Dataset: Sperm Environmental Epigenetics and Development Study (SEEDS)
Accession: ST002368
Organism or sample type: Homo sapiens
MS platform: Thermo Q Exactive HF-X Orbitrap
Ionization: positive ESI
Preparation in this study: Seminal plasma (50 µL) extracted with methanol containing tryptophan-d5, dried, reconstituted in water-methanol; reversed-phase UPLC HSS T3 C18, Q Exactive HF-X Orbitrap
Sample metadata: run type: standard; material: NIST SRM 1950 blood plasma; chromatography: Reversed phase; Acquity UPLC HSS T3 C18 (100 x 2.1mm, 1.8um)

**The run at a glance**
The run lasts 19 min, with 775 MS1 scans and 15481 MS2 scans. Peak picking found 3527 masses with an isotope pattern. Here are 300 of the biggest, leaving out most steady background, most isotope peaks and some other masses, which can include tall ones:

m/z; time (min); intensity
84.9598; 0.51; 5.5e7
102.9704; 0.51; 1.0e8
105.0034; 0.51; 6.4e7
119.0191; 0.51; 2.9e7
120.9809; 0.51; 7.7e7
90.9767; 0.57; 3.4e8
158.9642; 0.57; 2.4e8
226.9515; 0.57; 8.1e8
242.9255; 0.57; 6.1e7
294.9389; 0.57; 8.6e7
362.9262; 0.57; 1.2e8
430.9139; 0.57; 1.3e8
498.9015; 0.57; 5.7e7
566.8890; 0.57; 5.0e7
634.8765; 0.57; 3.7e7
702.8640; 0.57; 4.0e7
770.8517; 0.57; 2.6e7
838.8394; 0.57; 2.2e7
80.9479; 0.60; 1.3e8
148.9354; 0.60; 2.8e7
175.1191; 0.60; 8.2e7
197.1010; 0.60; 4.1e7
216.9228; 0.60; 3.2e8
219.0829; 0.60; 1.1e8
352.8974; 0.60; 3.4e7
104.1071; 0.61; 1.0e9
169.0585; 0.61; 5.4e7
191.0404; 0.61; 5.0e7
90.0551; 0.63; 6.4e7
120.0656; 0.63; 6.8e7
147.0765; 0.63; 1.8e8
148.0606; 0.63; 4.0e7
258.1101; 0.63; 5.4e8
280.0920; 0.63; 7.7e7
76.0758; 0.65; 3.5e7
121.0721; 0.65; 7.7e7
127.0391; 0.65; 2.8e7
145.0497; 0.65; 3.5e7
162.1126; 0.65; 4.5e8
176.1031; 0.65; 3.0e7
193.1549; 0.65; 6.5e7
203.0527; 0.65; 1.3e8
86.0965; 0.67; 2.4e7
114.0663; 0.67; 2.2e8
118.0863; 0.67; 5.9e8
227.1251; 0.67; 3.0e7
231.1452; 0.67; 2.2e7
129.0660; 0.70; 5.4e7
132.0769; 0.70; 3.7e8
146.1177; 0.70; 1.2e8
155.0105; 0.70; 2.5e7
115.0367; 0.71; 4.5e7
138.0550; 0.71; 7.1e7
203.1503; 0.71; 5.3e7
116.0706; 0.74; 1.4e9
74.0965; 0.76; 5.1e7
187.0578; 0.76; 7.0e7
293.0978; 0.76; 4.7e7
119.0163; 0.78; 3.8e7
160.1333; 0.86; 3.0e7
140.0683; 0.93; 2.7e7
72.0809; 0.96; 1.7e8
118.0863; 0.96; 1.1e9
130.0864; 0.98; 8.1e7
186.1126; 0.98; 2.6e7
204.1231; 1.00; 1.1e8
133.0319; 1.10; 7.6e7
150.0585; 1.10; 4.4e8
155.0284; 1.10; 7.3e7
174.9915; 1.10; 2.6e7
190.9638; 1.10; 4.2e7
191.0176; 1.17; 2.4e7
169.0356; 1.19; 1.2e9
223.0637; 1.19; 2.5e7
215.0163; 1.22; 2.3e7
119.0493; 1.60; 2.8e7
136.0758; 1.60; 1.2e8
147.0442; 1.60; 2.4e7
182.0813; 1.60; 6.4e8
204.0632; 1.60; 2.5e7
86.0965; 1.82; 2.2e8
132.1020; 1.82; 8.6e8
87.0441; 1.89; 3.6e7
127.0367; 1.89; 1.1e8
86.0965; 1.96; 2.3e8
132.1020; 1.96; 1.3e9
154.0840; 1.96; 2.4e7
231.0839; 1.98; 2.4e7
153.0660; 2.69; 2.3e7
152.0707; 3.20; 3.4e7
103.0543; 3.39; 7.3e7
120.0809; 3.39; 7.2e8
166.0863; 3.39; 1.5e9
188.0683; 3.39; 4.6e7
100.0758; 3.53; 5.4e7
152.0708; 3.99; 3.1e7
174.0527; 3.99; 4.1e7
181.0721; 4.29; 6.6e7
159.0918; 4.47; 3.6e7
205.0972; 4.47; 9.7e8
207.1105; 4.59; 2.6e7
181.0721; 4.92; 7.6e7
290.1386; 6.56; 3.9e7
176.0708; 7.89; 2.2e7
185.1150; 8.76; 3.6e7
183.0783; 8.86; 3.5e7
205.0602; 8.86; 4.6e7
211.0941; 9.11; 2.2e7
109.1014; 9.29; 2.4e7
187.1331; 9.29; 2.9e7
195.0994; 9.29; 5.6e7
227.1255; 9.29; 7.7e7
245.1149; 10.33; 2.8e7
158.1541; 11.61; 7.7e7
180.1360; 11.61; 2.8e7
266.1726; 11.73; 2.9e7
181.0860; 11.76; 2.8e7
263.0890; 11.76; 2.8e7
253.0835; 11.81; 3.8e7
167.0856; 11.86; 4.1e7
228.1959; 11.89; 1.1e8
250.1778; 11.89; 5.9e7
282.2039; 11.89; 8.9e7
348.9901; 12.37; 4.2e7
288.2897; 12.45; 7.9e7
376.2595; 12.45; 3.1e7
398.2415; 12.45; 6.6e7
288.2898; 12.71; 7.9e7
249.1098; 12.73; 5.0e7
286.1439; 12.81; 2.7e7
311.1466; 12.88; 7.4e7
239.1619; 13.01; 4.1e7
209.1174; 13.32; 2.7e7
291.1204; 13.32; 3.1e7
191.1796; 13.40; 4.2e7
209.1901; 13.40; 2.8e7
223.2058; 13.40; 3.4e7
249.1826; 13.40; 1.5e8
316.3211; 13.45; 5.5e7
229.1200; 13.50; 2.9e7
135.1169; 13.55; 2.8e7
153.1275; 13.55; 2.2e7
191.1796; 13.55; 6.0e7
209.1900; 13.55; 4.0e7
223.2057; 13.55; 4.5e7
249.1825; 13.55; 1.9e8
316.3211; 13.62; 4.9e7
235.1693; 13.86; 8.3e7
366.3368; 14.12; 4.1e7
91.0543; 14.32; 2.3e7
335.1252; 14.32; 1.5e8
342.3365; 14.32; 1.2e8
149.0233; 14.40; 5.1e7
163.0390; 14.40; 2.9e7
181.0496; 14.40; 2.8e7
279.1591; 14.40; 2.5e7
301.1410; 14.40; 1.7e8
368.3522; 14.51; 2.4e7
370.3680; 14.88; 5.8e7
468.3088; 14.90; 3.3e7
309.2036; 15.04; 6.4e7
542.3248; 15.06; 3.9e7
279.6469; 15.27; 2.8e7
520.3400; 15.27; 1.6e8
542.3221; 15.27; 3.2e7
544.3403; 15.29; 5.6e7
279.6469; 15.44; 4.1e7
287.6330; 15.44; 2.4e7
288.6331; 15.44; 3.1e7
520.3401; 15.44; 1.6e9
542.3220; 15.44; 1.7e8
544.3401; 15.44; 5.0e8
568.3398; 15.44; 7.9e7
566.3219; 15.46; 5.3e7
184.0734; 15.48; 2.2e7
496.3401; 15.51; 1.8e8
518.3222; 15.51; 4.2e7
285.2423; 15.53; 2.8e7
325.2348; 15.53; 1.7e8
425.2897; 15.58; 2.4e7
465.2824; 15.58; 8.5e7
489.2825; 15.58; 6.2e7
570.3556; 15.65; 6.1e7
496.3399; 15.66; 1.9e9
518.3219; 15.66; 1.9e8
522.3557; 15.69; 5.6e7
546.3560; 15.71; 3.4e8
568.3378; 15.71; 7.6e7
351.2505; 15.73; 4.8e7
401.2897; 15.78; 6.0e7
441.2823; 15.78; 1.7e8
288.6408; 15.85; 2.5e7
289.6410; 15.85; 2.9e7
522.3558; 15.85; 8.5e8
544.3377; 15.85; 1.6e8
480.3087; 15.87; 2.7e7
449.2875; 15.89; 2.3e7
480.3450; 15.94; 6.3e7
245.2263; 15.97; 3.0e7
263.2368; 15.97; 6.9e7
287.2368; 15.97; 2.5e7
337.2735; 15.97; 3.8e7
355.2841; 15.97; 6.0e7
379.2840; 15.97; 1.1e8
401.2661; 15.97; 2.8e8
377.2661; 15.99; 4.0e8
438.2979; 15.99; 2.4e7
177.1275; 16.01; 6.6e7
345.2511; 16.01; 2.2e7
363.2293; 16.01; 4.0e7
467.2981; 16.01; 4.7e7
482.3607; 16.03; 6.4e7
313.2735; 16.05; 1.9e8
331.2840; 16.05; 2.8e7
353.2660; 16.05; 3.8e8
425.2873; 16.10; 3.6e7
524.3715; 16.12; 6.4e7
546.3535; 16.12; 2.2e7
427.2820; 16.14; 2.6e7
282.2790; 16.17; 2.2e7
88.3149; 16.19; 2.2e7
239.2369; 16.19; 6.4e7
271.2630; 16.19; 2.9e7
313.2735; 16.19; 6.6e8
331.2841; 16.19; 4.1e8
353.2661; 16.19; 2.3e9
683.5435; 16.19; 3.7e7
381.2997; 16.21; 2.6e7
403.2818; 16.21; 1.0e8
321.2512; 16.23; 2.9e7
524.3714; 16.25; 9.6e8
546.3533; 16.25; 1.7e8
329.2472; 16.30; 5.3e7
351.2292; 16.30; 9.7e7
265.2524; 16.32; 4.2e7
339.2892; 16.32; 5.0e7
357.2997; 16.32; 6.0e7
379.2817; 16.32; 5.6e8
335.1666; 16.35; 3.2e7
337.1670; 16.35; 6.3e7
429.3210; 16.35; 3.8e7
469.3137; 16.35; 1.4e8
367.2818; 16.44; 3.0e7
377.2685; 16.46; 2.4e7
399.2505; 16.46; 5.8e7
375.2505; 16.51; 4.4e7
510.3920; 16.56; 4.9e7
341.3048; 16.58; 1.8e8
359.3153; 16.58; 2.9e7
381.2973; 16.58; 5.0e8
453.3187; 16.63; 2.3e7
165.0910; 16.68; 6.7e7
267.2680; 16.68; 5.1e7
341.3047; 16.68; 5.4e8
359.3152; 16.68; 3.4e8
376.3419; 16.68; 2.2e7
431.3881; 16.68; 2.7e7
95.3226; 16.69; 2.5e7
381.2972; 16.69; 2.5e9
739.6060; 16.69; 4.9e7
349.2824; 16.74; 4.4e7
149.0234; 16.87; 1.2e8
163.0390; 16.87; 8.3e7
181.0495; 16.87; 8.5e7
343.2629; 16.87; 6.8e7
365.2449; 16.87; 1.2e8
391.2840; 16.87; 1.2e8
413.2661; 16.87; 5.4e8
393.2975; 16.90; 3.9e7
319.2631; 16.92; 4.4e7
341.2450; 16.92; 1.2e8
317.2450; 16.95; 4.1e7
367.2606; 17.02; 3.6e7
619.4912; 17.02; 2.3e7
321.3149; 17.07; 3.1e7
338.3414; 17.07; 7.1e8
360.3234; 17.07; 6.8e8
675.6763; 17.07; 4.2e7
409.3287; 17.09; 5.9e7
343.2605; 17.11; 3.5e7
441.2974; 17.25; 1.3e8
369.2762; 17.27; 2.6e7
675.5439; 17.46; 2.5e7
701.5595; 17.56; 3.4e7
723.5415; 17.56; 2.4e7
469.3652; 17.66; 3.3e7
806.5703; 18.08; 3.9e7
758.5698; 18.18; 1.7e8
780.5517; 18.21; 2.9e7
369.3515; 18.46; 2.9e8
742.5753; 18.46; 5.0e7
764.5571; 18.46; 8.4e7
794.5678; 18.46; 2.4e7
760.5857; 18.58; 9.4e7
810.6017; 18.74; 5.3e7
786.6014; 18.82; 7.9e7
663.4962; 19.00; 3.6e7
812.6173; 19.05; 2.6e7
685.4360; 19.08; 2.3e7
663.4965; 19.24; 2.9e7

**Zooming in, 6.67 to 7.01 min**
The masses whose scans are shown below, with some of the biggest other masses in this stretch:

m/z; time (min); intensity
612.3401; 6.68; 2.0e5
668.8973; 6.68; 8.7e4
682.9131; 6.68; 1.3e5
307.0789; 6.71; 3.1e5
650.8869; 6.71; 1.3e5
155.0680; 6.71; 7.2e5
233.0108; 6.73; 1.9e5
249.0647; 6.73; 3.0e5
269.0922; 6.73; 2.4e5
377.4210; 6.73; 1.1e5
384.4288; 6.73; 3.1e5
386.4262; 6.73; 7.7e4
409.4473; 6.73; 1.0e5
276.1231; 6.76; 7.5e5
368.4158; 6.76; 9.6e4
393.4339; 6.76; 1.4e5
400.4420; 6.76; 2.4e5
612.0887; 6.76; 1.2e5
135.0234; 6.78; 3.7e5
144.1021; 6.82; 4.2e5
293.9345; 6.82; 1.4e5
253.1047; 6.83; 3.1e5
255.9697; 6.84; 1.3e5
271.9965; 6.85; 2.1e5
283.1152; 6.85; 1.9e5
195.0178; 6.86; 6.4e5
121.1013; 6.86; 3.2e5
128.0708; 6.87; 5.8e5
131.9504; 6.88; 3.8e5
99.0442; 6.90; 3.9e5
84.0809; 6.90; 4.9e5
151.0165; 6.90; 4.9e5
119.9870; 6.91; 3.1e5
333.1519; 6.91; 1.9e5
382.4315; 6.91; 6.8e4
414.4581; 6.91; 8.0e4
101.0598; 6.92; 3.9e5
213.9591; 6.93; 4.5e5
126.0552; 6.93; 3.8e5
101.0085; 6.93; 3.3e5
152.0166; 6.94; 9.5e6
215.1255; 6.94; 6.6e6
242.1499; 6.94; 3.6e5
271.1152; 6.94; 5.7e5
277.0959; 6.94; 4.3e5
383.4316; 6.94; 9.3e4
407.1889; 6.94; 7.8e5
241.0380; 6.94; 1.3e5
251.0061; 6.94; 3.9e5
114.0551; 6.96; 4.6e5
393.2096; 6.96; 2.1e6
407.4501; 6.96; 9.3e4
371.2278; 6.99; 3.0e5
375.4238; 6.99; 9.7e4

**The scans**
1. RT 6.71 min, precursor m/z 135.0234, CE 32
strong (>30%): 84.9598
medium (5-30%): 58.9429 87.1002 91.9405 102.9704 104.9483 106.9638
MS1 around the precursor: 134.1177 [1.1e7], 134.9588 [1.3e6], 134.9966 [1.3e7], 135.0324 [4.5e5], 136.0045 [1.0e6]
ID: Likely inorganic or metal-containing ion. Estimated probability 0.80. The spectrum may be mixed.

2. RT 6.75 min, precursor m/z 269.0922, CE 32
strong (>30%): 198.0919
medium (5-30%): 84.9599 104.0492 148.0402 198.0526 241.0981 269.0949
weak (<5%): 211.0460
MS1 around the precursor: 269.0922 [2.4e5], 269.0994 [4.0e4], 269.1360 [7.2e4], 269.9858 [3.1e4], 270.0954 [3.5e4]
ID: [M+H]+ of C15H12N2O3, probably 5-(4-Hydroxyphenyl)-5-phenylhydantoin, O=C1NC(=O)C(c2ccccc2)(c2ccc(O)cc2)N1. Estimated probability 0.85. Class: Azolidines.
Possible structures for C15H12N2O3 [M+H]+ (probability):
- 5-(4-Hydroxyphenyl)-5-phenylhydantoin, O=C1NC(=O)C(c2ccccc2)(c2ccc(O)cc2)N1 85%
- 3'-HPPH, O=C1NC(=O)C(c2ccccc2)(c2cccc(O)c2)N1 7%
- other 8%
Peaks:
- m/z 269.0949 C15H13N2O3+ (precursor)
- m/z 241.0981 C14H13N2O2+ (loss of CO)
- m/z 198.0919 C13H12NO+ (loss of C2HNO2)
- m/z 148.0402 C8H6NO2+
- m/z 104.0492 C7H6N+

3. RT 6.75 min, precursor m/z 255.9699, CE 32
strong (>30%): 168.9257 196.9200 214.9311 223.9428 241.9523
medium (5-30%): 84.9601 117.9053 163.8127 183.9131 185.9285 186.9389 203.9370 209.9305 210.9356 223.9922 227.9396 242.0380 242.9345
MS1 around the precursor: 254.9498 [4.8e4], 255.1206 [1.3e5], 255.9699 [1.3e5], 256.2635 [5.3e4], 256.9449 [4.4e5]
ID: Likely inorganic or metal-containing ion. Estimated probability 0.80. The spectrum may be mixed.

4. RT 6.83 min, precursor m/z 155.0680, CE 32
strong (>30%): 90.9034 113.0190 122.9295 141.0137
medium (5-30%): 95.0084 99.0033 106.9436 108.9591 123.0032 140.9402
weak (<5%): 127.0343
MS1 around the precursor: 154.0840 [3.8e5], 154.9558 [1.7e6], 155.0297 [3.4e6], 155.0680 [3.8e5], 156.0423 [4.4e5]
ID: Best ion formula, uncertain: C6H12NaO3+. The call may need more than this one scan. Much of the strong signal is not assigned to this ion. The spectrum may be mixed.

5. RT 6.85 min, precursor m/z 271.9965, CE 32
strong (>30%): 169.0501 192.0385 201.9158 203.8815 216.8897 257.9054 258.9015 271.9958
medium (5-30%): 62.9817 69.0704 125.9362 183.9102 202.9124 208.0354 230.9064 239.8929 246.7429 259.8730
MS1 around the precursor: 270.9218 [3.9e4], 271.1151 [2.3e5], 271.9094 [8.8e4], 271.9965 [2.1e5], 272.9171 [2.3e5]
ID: Likely inorganic or metal-containing ion. Estimated probability 0.65.

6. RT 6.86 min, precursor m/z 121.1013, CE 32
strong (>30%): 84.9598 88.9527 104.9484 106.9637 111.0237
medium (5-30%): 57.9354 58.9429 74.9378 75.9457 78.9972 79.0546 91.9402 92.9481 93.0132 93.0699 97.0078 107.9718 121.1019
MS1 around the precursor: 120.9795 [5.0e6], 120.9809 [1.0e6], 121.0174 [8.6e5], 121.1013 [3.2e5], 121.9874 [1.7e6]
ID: Likely inorganic or metal-containing ion. Estimated probability 0.80. The spectrum may be mixed.

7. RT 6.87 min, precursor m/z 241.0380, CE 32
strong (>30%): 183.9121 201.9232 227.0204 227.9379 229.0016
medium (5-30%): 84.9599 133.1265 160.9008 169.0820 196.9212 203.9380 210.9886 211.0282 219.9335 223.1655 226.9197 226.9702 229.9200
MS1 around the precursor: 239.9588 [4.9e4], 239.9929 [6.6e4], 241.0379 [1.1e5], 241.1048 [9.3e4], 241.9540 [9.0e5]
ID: Likely metal adduct ion. Estimated probability 0.59. The spectrum may be mixed.

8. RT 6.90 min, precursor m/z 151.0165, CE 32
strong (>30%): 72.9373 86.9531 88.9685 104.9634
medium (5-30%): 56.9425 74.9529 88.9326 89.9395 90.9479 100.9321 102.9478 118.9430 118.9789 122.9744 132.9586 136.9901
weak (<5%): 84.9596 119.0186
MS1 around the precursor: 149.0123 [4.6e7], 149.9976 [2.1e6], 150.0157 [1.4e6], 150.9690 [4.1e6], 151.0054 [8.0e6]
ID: Likely inorganic or metal-containing ion. Estimated probability 0.80. The spectrum may be mixed.

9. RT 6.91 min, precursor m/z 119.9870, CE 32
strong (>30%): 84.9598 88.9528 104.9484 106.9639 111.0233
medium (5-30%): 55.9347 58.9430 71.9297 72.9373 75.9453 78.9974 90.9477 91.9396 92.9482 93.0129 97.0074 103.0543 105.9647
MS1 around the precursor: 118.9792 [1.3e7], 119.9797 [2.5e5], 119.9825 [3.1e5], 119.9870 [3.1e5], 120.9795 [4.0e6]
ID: Likely inorganic or metal-containing ion. Estimated probability 0.80. The spectrum may be mixed.

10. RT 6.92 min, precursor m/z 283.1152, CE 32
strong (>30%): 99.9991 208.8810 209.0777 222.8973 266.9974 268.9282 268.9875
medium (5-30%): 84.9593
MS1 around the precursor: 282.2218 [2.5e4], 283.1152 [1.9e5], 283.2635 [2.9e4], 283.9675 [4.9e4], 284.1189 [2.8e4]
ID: Best ion formula, uncertain: C12H20NaO6+. A better scan would help confirm this.

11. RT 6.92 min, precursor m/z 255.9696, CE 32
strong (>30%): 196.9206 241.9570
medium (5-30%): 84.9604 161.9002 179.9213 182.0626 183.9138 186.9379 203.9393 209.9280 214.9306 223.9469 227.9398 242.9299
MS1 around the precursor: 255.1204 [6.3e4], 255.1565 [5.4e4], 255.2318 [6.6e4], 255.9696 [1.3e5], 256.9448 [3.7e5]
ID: Likely inorganic or metal-containing ion. Estimated probability 0.80. The spectrum may be mixed.

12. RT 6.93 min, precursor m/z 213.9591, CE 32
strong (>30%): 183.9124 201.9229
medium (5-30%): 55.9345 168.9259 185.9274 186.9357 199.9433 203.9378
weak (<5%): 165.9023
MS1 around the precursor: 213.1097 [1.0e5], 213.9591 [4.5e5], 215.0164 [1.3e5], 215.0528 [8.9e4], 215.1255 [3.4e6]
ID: Likely inorganic or metal-containing ion. Estimated probability 0.80.

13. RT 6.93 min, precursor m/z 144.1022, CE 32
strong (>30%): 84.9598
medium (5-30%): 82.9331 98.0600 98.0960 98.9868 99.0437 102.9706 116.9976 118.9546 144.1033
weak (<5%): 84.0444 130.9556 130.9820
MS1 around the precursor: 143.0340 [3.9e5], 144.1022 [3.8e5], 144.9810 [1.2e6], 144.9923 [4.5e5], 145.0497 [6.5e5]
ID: The ion is C7H14NO2+. Much of the strong signal is not assigned to this ion. The spectrum may be mixed.

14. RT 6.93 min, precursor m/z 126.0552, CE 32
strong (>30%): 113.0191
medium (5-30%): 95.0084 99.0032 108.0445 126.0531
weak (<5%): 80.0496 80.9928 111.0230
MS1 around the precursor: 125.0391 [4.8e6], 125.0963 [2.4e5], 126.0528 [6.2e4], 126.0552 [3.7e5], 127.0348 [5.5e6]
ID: Best ion formula, uncertain: C6H8NO2+. Much of the strong signal is not assigned to this ion. The spectrum may be mixed.

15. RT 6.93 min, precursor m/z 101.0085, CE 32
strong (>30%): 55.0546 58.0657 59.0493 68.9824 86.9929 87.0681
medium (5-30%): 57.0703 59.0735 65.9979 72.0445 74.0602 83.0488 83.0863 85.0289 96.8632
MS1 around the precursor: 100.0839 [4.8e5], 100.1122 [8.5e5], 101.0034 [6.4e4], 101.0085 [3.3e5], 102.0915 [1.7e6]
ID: Neutral losses: CH4O to 68.9824. Formula: undetermined. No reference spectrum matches. The spectrum may be mixed.

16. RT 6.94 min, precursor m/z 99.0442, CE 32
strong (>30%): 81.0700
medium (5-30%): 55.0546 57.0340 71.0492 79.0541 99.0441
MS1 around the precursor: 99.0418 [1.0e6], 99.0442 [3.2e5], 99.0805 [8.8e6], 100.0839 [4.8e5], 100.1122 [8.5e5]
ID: Best ion formula, uncertain: C5H7O2+. A better scan would help confirm this. The spectrum may be mixed.

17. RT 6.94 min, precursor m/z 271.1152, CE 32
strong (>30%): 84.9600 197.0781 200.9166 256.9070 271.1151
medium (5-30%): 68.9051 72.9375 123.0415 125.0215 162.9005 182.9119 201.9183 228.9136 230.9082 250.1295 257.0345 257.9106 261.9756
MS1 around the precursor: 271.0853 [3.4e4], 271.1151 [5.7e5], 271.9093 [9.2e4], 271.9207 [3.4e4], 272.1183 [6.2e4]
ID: Best ion formula, uncertain: C11H20NaO6+. The call may need more than this one scan. Much of the strong signal is not assigned to this ion.

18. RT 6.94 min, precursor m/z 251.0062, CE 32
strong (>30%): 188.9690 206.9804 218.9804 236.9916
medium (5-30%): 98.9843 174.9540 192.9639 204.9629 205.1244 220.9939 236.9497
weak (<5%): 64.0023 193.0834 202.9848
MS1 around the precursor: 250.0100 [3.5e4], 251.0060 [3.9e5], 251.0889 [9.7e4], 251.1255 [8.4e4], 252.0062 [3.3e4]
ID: Likely inorganic or metal-containing ion. Estimated probability 0.80.

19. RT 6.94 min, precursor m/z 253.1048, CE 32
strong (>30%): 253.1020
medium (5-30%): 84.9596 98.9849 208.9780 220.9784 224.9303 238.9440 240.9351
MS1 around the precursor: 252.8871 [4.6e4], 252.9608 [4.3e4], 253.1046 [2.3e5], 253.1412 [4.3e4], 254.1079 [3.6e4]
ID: Likely inorganic or metal-containing ion. Estimated probability 0.80.

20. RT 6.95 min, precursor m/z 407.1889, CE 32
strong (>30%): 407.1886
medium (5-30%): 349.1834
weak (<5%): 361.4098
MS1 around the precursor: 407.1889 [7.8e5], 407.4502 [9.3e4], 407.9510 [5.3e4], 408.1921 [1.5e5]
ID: The ion is C16H32NaO10+. Estimated probability 0.95.
Peaks:
- m/z 407.1886 C16H32NaO10+ (precursor)
- m/z 349.1834 C14H30NaO8+ (loss of C2H2O2)

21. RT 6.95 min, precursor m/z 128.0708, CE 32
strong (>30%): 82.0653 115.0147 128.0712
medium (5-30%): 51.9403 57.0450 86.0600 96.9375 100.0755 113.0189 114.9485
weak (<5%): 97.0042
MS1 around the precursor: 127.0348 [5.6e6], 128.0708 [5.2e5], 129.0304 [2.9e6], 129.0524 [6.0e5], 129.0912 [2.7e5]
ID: The ion is C6H10NO2+. A better scan would help confirm this. Much of the strong signal is not assigned to this ion.

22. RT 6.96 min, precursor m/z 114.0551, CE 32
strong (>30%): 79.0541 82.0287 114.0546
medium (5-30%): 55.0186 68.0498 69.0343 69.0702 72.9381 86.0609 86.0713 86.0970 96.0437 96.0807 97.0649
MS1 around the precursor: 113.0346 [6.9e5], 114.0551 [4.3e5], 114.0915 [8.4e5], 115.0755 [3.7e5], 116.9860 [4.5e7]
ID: Ion C5H8NO2+, likely [M+H]+ of C5H7NO2; structure open. The spectrum may be mixed.

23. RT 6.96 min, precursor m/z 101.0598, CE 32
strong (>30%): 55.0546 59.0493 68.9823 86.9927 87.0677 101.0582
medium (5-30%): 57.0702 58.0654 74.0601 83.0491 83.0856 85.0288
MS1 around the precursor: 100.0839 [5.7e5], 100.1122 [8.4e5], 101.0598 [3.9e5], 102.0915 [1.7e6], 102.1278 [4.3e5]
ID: Neutral losses: C2H2O to 59.0493, CH2O2 to 55.0546. Fragments with one fitting formula: 85.0288 C4H5O2+, 83.0491 C5H7O+, 59.0493 C3H7O+, 57.0702 C4H9+, 55.0546 C4H7+. Formula: undetermined. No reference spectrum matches. The spectrum may be mixed.

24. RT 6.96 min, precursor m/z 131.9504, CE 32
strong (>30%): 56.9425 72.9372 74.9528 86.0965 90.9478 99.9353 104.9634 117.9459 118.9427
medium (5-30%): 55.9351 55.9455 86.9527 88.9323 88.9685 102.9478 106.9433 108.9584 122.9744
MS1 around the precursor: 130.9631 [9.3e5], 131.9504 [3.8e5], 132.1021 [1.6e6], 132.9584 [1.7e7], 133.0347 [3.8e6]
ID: Likely inorganic or metal-containing ion. Estimated probability 0.80. The spectrum may be mixed.

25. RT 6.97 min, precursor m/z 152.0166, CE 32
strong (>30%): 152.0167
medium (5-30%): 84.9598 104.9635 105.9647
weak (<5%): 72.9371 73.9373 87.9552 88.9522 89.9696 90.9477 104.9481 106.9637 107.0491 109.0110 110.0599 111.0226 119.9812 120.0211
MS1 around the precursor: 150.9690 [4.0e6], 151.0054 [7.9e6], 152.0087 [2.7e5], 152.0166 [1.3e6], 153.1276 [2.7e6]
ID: Likely inorganic or metal-containing ion. Estimated probability 0.80.

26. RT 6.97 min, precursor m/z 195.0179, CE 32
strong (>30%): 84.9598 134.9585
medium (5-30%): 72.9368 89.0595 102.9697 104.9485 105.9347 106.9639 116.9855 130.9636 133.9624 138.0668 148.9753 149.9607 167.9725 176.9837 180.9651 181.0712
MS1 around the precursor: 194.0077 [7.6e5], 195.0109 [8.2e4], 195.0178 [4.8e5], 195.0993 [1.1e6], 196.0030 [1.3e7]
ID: Likely inorganic or metal-containing ion. Estimated probability 0.80. The spectrum may be mixed.

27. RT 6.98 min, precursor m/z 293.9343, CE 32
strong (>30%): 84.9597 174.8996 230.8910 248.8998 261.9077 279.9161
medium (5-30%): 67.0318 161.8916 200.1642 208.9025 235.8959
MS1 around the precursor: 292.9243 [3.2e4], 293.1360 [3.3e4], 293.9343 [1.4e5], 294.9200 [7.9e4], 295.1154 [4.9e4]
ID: Likely inorganic or metal-containing ion. Estimated probability 0.80.

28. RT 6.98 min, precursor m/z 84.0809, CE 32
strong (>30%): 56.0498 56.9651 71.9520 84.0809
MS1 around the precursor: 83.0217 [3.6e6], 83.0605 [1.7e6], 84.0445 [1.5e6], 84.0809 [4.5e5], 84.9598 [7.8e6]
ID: The ion is C5H10N+. The spectrum may be mixed.

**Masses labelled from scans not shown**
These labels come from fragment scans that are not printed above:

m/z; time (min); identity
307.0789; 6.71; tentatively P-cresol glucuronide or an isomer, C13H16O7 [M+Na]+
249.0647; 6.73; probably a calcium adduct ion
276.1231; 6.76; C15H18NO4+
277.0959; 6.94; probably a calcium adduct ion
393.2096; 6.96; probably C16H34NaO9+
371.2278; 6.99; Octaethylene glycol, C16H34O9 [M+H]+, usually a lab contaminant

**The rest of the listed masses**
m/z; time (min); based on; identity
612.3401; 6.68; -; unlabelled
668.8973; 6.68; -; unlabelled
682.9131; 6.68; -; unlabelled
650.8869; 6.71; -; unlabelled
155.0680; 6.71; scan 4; tentatively C6H12NaO3+ (the spectrum may be mixed)
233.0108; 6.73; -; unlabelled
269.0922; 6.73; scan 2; likely 5-(4-Hydroxyphenyl)-5-phenylhydantoin, C15H12N2O3 [M+H]+
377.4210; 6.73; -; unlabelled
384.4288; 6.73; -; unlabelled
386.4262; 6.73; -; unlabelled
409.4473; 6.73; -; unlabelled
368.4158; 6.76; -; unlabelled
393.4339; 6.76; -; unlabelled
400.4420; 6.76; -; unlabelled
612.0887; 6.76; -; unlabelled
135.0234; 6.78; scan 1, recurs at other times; probably an inorganic or metal-containing ion (perhaps background, or a peak's tail)
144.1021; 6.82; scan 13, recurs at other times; probably C7H14NO2+ (the spectrum may be mixed) (perhaps background, or a peak's tail)
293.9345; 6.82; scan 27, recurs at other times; probably an inorganic or metal-containing ion (perhaps background, or a peak's tail)
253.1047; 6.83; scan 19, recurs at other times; probably an inorganic or metal-containing ion (perhaps background, or a peak's tail)
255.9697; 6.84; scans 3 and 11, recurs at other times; probably an inorganic or metal-containing ion (perhaps background, or a peak's tail)
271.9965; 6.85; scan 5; probably an inorganic or metal-containing ion
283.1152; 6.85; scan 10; tentatively C12H20NaO6+
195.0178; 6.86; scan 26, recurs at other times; probably an inorganic or metal-containing ion (perhaps background, or a peak's tail)
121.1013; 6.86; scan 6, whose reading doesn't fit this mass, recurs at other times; unlabelled (perhaps background, or a peak's tail)
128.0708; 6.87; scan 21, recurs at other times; probably C6H10NO2+ (the spectrum may be mixed) (perhaps background, or a peak's tail)
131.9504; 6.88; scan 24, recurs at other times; probably an inorganic or metal-containing ion (perhaps background, or a peak's tail)
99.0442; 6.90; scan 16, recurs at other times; tentatively C5H7O2+ (the spectrum may be mixed) (perhaps background, or a peak's tail)
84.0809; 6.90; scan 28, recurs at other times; probably C5H10N+ (the spectrum may be mixed) (perhaps background, or a peak's tail)
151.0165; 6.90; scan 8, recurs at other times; probably an inorganic or metal-containing ion (perhaps background, or a peak's tail)
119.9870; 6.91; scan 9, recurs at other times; probably an inorganic or metal-containing ion (perhaps background, or a peak's tail)
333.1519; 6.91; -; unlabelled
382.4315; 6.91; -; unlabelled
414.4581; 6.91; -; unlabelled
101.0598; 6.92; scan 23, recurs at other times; unlabelled (perhaps background, or a peak's tail)
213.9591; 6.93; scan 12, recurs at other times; probably an inorganic or metal-containing ion (perhaps background, or a peak's tail)
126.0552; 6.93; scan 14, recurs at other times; tentatively C6H8NO2+ (the spectrum may be mixed) (perhaps background, or a peak's tail)
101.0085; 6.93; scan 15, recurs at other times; unlabelled (perhaps background, or a peak's tail)
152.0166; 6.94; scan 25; probably an inorganic or metal-containing ion
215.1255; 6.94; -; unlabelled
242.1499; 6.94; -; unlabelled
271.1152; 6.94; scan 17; tentatively C11H20NaO6+ (the spectrum may be mixed)
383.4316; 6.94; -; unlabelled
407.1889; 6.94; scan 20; C16H32NaO10+
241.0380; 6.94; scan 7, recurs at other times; probably a metal adduct ion (perhaps background, or a peak's tail)
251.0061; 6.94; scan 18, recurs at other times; probably an inorganic or metal-containing ion (perhaps background, or a peak's tail)
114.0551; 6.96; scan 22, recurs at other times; probably C5H7NO2 [M+H]+ (the spectrum may be mixed) (perhaps background, or a peak's tail)
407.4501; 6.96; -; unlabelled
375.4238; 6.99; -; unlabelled